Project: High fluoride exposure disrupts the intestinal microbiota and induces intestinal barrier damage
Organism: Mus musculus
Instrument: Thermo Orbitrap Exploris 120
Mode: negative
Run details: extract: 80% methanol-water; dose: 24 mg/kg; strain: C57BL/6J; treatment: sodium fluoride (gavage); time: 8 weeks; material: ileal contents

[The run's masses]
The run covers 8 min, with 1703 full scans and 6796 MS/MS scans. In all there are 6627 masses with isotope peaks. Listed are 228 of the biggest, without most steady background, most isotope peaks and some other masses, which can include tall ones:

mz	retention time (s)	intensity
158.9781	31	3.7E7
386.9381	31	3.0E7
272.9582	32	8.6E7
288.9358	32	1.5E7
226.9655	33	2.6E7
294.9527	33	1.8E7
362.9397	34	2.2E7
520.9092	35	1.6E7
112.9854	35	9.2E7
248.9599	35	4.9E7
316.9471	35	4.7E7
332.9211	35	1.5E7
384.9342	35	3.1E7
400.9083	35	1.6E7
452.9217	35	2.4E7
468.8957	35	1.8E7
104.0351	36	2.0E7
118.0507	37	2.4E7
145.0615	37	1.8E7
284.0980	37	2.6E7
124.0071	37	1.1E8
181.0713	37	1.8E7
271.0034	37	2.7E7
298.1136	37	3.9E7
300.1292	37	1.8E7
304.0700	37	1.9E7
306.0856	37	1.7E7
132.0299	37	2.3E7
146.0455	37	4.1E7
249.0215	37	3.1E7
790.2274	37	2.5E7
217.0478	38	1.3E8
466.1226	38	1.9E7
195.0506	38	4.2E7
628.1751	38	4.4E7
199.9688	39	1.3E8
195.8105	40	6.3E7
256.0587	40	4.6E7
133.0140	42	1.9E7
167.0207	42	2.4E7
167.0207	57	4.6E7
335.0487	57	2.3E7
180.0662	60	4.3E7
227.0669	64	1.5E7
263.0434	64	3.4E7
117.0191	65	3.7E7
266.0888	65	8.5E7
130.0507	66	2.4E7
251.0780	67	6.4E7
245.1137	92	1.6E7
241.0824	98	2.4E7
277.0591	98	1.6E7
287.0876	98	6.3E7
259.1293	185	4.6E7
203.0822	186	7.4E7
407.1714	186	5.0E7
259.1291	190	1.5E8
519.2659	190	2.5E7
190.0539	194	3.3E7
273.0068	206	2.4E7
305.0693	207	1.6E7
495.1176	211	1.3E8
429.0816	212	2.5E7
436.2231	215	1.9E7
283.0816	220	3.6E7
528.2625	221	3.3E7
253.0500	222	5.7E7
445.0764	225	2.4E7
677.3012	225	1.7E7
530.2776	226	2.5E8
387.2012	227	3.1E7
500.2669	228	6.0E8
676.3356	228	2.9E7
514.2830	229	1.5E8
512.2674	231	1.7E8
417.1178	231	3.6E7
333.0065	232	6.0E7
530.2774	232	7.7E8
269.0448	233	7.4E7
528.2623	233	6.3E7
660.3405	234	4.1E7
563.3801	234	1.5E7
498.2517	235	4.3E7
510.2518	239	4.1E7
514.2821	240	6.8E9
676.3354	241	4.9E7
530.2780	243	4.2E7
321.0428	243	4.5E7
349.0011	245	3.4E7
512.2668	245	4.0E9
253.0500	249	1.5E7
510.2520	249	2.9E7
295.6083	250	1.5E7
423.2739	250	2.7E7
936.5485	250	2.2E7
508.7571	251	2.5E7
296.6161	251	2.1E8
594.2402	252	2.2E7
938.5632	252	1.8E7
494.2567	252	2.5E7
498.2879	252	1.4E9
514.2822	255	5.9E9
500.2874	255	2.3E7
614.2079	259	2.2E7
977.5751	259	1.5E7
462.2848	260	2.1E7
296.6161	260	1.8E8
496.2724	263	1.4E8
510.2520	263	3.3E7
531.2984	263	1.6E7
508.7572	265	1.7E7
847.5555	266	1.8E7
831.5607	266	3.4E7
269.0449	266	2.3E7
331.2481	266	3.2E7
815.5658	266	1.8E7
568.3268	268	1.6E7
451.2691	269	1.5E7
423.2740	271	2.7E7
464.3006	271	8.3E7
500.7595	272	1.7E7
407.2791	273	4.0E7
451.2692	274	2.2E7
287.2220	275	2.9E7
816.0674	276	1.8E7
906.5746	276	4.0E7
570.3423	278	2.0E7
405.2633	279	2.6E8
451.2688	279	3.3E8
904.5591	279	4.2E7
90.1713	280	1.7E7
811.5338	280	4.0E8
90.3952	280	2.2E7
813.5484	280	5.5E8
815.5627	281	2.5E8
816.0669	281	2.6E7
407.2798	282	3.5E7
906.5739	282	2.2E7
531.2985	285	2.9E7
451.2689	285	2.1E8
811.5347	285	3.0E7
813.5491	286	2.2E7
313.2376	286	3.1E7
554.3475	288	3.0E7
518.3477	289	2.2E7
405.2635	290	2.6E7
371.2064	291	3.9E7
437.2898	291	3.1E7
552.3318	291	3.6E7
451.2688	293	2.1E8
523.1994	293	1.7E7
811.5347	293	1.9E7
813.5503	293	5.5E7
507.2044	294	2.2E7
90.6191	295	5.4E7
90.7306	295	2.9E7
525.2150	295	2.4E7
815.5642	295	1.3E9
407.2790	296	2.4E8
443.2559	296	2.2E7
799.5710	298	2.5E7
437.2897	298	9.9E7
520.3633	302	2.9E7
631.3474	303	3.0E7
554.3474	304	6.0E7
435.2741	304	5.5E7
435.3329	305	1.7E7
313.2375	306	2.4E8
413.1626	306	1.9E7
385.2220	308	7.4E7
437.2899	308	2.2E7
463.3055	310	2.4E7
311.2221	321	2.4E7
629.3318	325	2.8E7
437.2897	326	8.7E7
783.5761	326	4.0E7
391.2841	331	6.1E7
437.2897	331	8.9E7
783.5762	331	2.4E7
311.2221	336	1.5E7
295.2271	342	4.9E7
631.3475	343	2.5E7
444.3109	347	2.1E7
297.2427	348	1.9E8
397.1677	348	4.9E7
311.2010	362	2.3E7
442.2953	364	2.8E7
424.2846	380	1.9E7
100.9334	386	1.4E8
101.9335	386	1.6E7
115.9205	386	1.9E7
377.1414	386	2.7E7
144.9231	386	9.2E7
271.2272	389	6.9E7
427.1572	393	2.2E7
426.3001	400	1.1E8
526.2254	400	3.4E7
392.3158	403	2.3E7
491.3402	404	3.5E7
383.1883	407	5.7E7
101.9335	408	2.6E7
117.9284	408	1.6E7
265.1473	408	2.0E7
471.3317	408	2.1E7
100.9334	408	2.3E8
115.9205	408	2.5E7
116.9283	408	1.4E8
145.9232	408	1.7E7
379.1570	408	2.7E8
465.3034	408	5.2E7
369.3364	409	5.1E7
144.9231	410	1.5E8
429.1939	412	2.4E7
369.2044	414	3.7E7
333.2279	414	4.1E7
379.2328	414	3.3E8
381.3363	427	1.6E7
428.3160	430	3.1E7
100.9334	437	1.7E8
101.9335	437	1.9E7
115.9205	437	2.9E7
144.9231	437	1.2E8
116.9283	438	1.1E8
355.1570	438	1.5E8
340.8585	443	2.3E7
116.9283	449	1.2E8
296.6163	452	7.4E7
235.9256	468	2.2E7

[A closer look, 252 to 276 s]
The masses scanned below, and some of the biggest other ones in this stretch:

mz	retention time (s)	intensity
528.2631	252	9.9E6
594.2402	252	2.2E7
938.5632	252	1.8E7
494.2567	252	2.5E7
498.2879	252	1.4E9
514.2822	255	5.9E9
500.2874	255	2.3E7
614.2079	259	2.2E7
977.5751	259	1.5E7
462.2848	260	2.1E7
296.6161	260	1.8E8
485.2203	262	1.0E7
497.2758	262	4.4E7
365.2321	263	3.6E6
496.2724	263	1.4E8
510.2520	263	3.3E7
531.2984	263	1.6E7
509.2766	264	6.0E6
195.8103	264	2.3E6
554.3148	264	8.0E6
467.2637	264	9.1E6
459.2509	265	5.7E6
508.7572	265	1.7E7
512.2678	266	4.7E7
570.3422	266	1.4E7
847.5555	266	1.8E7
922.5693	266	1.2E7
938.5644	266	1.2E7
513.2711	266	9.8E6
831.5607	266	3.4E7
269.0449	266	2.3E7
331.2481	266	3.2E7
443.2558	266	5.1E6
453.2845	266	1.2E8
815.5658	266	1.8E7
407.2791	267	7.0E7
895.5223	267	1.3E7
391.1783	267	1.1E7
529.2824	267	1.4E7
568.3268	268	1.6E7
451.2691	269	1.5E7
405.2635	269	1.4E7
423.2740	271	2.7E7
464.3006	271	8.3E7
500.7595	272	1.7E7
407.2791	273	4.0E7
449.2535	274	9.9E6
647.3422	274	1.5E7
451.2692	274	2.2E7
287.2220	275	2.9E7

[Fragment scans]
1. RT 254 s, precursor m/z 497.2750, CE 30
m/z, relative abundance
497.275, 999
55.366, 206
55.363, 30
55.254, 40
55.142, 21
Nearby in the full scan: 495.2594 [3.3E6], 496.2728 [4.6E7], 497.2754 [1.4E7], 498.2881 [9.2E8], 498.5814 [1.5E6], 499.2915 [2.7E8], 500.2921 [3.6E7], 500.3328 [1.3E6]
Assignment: Composition C26H41O9-; not identified further. This ion alone may not settle the call.

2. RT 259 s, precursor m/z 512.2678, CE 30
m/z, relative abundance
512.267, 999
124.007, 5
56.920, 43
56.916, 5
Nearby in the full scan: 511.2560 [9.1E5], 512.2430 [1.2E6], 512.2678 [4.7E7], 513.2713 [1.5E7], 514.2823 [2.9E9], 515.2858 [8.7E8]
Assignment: Ion formula probably C26H42NO7S-. This ion alone may not settle the call.

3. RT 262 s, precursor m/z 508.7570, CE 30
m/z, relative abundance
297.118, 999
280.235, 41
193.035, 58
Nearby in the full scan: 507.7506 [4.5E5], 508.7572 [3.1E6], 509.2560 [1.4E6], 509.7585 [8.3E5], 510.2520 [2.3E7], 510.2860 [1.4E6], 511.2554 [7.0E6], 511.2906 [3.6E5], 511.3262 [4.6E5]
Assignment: Reads as multiply charged ion. This ion alone may not settle the call. Confidence 0.90.

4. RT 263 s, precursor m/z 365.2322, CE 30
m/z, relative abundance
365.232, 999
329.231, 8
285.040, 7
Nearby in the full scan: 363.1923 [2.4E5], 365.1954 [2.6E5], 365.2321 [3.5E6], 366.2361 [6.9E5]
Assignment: Composition C21H33O5-; not identified further. A better scan would help confirm this.

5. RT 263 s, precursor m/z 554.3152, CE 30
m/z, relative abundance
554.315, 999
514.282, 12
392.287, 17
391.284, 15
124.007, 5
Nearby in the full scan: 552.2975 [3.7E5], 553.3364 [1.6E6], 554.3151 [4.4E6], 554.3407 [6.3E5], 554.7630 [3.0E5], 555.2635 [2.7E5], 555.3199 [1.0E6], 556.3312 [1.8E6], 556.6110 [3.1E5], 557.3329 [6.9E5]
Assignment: Ion formula probably C29H48NO7S-. A better scan would help confirm this.

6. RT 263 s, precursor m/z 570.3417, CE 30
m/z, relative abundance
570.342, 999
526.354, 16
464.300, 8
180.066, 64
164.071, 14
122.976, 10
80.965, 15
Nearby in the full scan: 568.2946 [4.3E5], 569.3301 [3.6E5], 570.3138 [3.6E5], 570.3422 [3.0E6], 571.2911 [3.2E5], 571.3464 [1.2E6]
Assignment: [M-H]- of C33H49NO7; probably Tyr-CA, CC(CCC(=O)NC(Cc1ccc(O)cc1)C(=O)O)C1CCC2C3C(O)CC4CC(O)CCC4(C)C3CC(O)C12C or a near isomer. Confidence 0.84. Class: Steroids and steroid derivatives.
Peak assignments: 164.071 C9H10NO2-; 180.066 C9H10NO3-; 464.300 C26H42NO6-; 570.342 C33H48NO7- precursor
Possible structures for C33H49NO7 [M-H]- (probability): Tyr-CA, CC(CCC(=O)NC(Cc1ccc(O)cc1)C(=O)O)C1CCC2C3C(O)CC4CC(O)CCC4(C)C3CC(O)C12C 0.10; Tyr-aMCA, CC(CCC(=O)NC(Cc1ccc(O)cc1)C(=O)O)C1CCC2C3C(O)C(O)C4CC(O)CCC4(C)C3CCC12C (in silico) 0.05; CC(CCC(=O)NC(Cc1ccc(O)cc1)C(=O)O)C1C(O)CC2C3C(O)CC4CC(O)CCC4(C)C3CCC21C (in silico) 0.03; none of these 0.82

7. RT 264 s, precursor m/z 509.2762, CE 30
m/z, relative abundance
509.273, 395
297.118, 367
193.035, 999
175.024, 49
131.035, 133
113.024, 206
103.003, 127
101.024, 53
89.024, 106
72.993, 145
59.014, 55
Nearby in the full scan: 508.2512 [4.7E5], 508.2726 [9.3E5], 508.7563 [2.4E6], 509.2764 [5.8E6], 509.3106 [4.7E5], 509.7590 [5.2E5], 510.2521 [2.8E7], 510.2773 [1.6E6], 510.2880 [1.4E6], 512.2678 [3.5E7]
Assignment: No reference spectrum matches. No confident formula.

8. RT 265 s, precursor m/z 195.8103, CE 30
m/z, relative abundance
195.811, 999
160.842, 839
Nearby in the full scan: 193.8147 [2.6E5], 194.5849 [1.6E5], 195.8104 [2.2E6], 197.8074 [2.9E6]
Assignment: Reads as inorganic or metal-containing ion. Confidence 0.65.

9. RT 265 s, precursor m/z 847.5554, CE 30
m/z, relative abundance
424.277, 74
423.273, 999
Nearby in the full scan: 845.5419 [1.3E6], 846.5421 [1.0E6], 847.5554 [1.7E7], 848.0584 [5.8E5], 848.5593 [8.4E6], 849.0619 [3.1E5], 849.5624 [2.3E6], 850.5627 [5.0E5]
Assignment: Ion formula probably C48H79O12-.

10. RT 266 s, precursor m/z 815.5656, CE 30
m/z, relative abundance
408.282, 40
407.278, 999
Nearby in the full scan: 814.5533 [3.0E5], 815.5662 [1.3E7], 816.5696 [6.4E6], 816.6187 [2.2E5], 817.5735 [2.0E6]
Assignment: Composition C48H79O10-; not identified further.

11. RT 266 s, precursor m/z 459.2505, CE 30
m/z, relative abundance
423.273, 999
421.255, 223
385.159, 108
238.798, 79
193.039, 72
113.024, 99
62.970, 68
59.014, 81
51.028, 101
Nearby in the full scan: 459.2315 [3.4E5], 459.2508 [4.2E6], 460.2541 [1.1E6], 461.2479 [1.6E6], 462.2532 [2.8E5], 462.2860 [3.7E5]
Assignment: Likely formula C24H40O6 ([M+Cl]-, ion C24H40ClO6-). Confidence 0.90. Class: Steroids and steroid derivatives.
Peak assignments: 59.014 C2H3O2-; 113.024 C5H5O3-; 423.273 C24H39O6-

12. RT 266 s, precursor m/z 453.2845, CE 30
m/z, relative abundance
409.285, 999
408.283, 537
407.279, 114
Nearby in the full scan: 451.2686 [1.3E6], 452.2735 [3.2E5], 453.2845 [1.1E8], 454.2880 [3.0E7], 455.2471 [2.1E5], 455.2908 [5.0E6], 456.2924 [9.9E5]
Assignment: Composition C25H41O7-; not identified further. Some main peaks are unassigned, so the spectrum may be mixed.

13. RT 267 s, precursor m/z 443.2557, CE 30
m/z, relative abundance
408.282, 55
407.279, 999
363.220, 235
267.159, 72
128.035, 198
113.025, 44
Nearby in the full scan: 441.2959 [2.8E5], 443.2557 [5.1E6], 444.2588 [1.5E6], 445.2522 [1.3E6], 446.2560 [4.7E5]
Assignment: Appears at about the same time as scan 12, and the two masses fit one molecule, C24H40O5, as [M+HCOO]- there and [M+Cl]- here. [M+Cl]- of C24H40O5; best candidate, uncertain: cholic acid, CC(CCC(=O)O)C1CCC2C3C(O)CC4CC(O)CCC4(C)C3CC(O)C12C. Confidence 0.60. Class: Steroids and steroid derivatives.
Peak assignments: 113.025 C5H5O3-; 267.159 C15H23O4-; 407.279 C24H39O5-
Possible structures for C24H40O5 [M+Cl]- (probability): cholic acid, CC(CCC(=O)O)C1CCC2C3C(O)CC4CC(O)CCC4(C)C3CC(O)C12C 0.60; 3alpha,11beta,12beta-Trihydroxy-5beta-cholan-24-oic Acid, CC(CCC(=O)O)C1CCC2C3CCC4CC(O)CCC4(C)C3C(O)C(O)C12C 0.07; Muricholic acid, CC(CCC(=O)O)C1CCC2C3C(O)C(O)C4CC(O)CCC4(C)C3CCC12C 0.07; 1,3,12-Trihydroxycholan-24-oic acid, CC(CCC(=O)O)C1CCC2C3CCC4CC(O)CC(O)C4(C)C3CC(O)C12C 0.05; CC(CCC(=O)O)C1CCC2C3C(O)CC4CC(O)CCC4(C)C3C(O)CC12C 0.04; none of these 0.17

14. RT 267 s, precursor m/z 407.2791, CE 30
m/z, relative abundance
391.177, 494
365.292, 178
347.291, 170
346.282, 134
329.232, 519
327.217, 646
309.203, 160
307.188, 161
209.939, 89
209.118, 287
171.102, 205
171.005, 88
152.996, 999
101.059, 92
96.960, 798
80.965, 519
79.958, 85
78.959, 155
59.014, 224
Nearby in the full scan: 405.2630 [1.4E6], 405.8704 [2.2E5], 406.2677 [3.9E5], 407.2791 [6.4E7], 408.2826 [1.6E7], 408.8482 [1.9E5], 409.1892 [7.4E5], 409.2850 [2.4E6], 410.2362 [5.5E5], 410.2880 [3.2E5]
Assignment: Comes out with scan 13, and together they fit one molecule, C24H40O5, as [M+Cl]- there and [M-H]- here. That would make the ion C24H39O5-.

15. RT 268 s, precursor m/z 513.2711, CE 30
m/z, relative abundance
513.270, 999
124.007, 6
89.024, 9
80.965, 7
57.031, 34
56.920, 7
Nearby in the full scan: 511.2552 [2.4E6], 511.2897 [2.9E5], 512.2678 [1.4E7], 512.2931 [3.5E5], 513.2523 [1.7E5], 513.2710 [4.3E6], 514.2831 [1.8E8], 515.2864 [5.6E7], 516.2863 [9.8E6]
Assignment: Ion formula probably C26H41O10-. This ion alone may not settle the call.

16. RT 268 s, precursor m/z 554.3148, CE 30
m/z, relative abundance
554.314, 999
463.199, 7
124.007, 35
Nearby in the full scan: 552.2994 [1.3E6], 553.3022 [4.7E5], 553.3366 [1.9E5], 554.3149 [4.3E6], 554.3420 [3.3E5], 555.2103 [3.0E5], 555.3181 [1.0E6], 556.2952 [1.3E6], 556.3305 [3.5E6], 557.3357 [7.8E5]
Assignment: Likely formula C29H49NO7S ([M-H]-, ion C29H48NO7S-). A better scan would help confirm this. Confidence 0.77.
Peak assignments: 124.007 C2H6NO3S-; 554.314 C29H48NO7S- precursor

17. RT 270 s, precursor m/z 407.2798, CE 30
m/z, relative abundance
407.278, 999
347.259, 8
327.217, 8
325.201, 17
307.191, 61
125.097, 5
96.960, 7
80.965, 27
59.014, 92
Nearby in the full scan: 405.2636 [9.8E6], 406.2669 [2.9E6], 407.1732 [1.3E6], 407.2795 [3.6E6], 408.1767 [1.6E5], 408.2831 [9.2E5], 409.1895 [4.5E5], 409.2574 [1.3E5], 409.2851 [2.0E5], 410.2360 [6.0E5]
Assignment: Elutes with scan 13, and the two masses fit one molecule, C24H40O5, as [M+Cl]- there and [M-H]- here. That would make the ion C24H39O5-.
Peak assignments: 59.014 C2H3O2-; 125.097 C8H13O-; 307.191 C18H27O4-; 325.201 C18H29O5-; 327.217 C18H31O5-; 347.259 C22H35O3-; 407.278 C24H39O5- precursor

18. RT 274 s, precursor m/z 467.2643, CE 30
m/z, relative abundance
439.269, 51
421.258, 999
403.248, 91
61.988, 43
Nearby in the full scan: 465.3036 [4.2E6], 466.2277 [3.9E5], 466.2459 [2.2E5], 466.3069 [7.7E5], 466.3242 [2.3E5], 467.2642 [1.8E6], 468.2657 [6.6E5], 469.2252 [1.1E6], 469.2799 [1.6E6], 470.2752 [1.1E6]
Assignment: Composition C25H39O8-; not identified further. Confidence 1.00. Class: Steroids and steroid derivatives.
Peak assignments: 403.248 C24H35O5-; 421.258 C24H37O6-; 439.269 C24H39O7-

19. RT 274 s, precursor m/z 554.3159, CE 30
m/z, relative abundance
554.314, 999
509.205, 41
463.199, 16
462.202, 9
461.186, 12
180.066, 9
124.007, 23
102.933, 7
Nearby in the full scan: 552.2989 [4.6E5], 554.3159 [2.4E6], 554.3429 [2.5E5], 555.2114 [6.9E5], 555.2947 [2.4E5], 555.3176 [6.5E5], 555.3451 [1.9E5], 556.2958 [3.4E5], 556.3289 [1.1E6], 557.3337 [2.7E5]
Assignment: Likely formula C29H49NO7S ([M-H]-, ion C29H48NO7S-).

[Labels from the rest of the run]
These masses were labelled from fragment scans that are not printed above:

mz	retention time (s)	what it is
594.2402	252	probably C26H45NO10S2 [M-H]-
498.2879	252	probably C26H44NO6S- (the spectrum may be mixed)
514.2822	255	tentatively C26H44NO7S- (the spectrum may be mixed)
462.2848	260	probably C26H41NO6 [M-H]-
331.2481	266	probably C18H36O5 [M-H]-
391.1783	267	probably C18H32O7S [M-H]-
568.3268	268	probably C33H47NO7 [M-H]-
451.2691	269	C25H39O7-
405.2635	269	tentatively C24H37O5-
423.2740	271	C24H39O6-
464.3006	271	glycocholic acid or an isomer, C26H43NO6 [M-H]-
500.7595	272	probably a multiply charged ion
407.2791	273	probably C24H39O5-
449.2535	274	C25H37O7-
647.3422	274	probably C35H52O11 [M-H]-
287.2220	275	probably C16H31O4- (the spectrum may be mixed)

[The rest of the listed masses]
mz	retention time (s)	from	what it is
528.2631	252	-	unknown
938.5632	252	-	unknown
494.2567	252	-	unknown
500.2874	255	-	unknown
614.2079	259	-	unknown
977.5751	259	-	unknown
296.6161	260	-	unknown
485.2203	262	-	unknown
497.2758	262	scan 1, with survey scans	probably an isotope peak of 496.2724, and not the ion that its scan alone suggests
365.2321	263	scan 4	probably C21H33O5-
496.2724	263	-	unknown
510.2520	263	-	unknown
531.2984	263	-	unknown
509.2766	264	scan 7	unknown
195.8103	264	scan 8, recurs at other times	probably an inorganic or metal-containing ion (perhaps background, or a peak's tail)
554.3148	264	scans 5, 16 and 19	probably C29H49NO7S [M-H]-
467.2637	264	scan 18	C25H39O8-
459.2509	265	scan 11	probably C24H40O6 [M+Cl]-
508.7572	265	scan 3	probably a multiply charged ion
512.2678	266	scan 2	tentatively C26H42NO7S-
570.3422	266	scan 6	likely Tyr-CA or an isomer, C33H49NO7 [M-H]-
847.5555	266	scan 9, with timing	probably [2M-H]- of the molecule that gives 459.2509 (C24H40O6)
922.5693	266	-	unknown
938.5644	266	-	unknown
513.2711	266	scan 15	tentatively C26H41O10-
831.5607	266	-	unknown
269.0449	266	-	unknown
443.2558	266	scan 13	tentatively cholic acid, C24H40O5 [M+Cl]-
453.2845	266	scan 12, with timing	probably [M+HCOO]- of the molecule that gives 443.2558 (tentatively cholic acid)
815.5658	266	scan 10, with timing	probably [2M-H]- of the molecule that gives 443.2558 (tentatively cholic acid)
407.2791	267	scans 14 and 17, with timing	probably [M-H]- of the molecule that gives 443.2558 (tentatively cholic acid)
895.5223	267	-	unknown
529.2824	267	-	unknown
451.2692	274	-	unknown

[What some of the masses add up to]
- At 265 s, 2 masses probably come from one molecule, C24H40O6: 459.2509 [M+Cl]- and 847.5555 [2M-H]-.
- At 266 s, 4 masses probably come from one molecule, tentatively cholic acid (C24H40O5): 443.2558 [M+Cl]-, 407.2791 [M-H]-, 453.2845 [M+HCOO]- and 815.5658 [2M-H]-.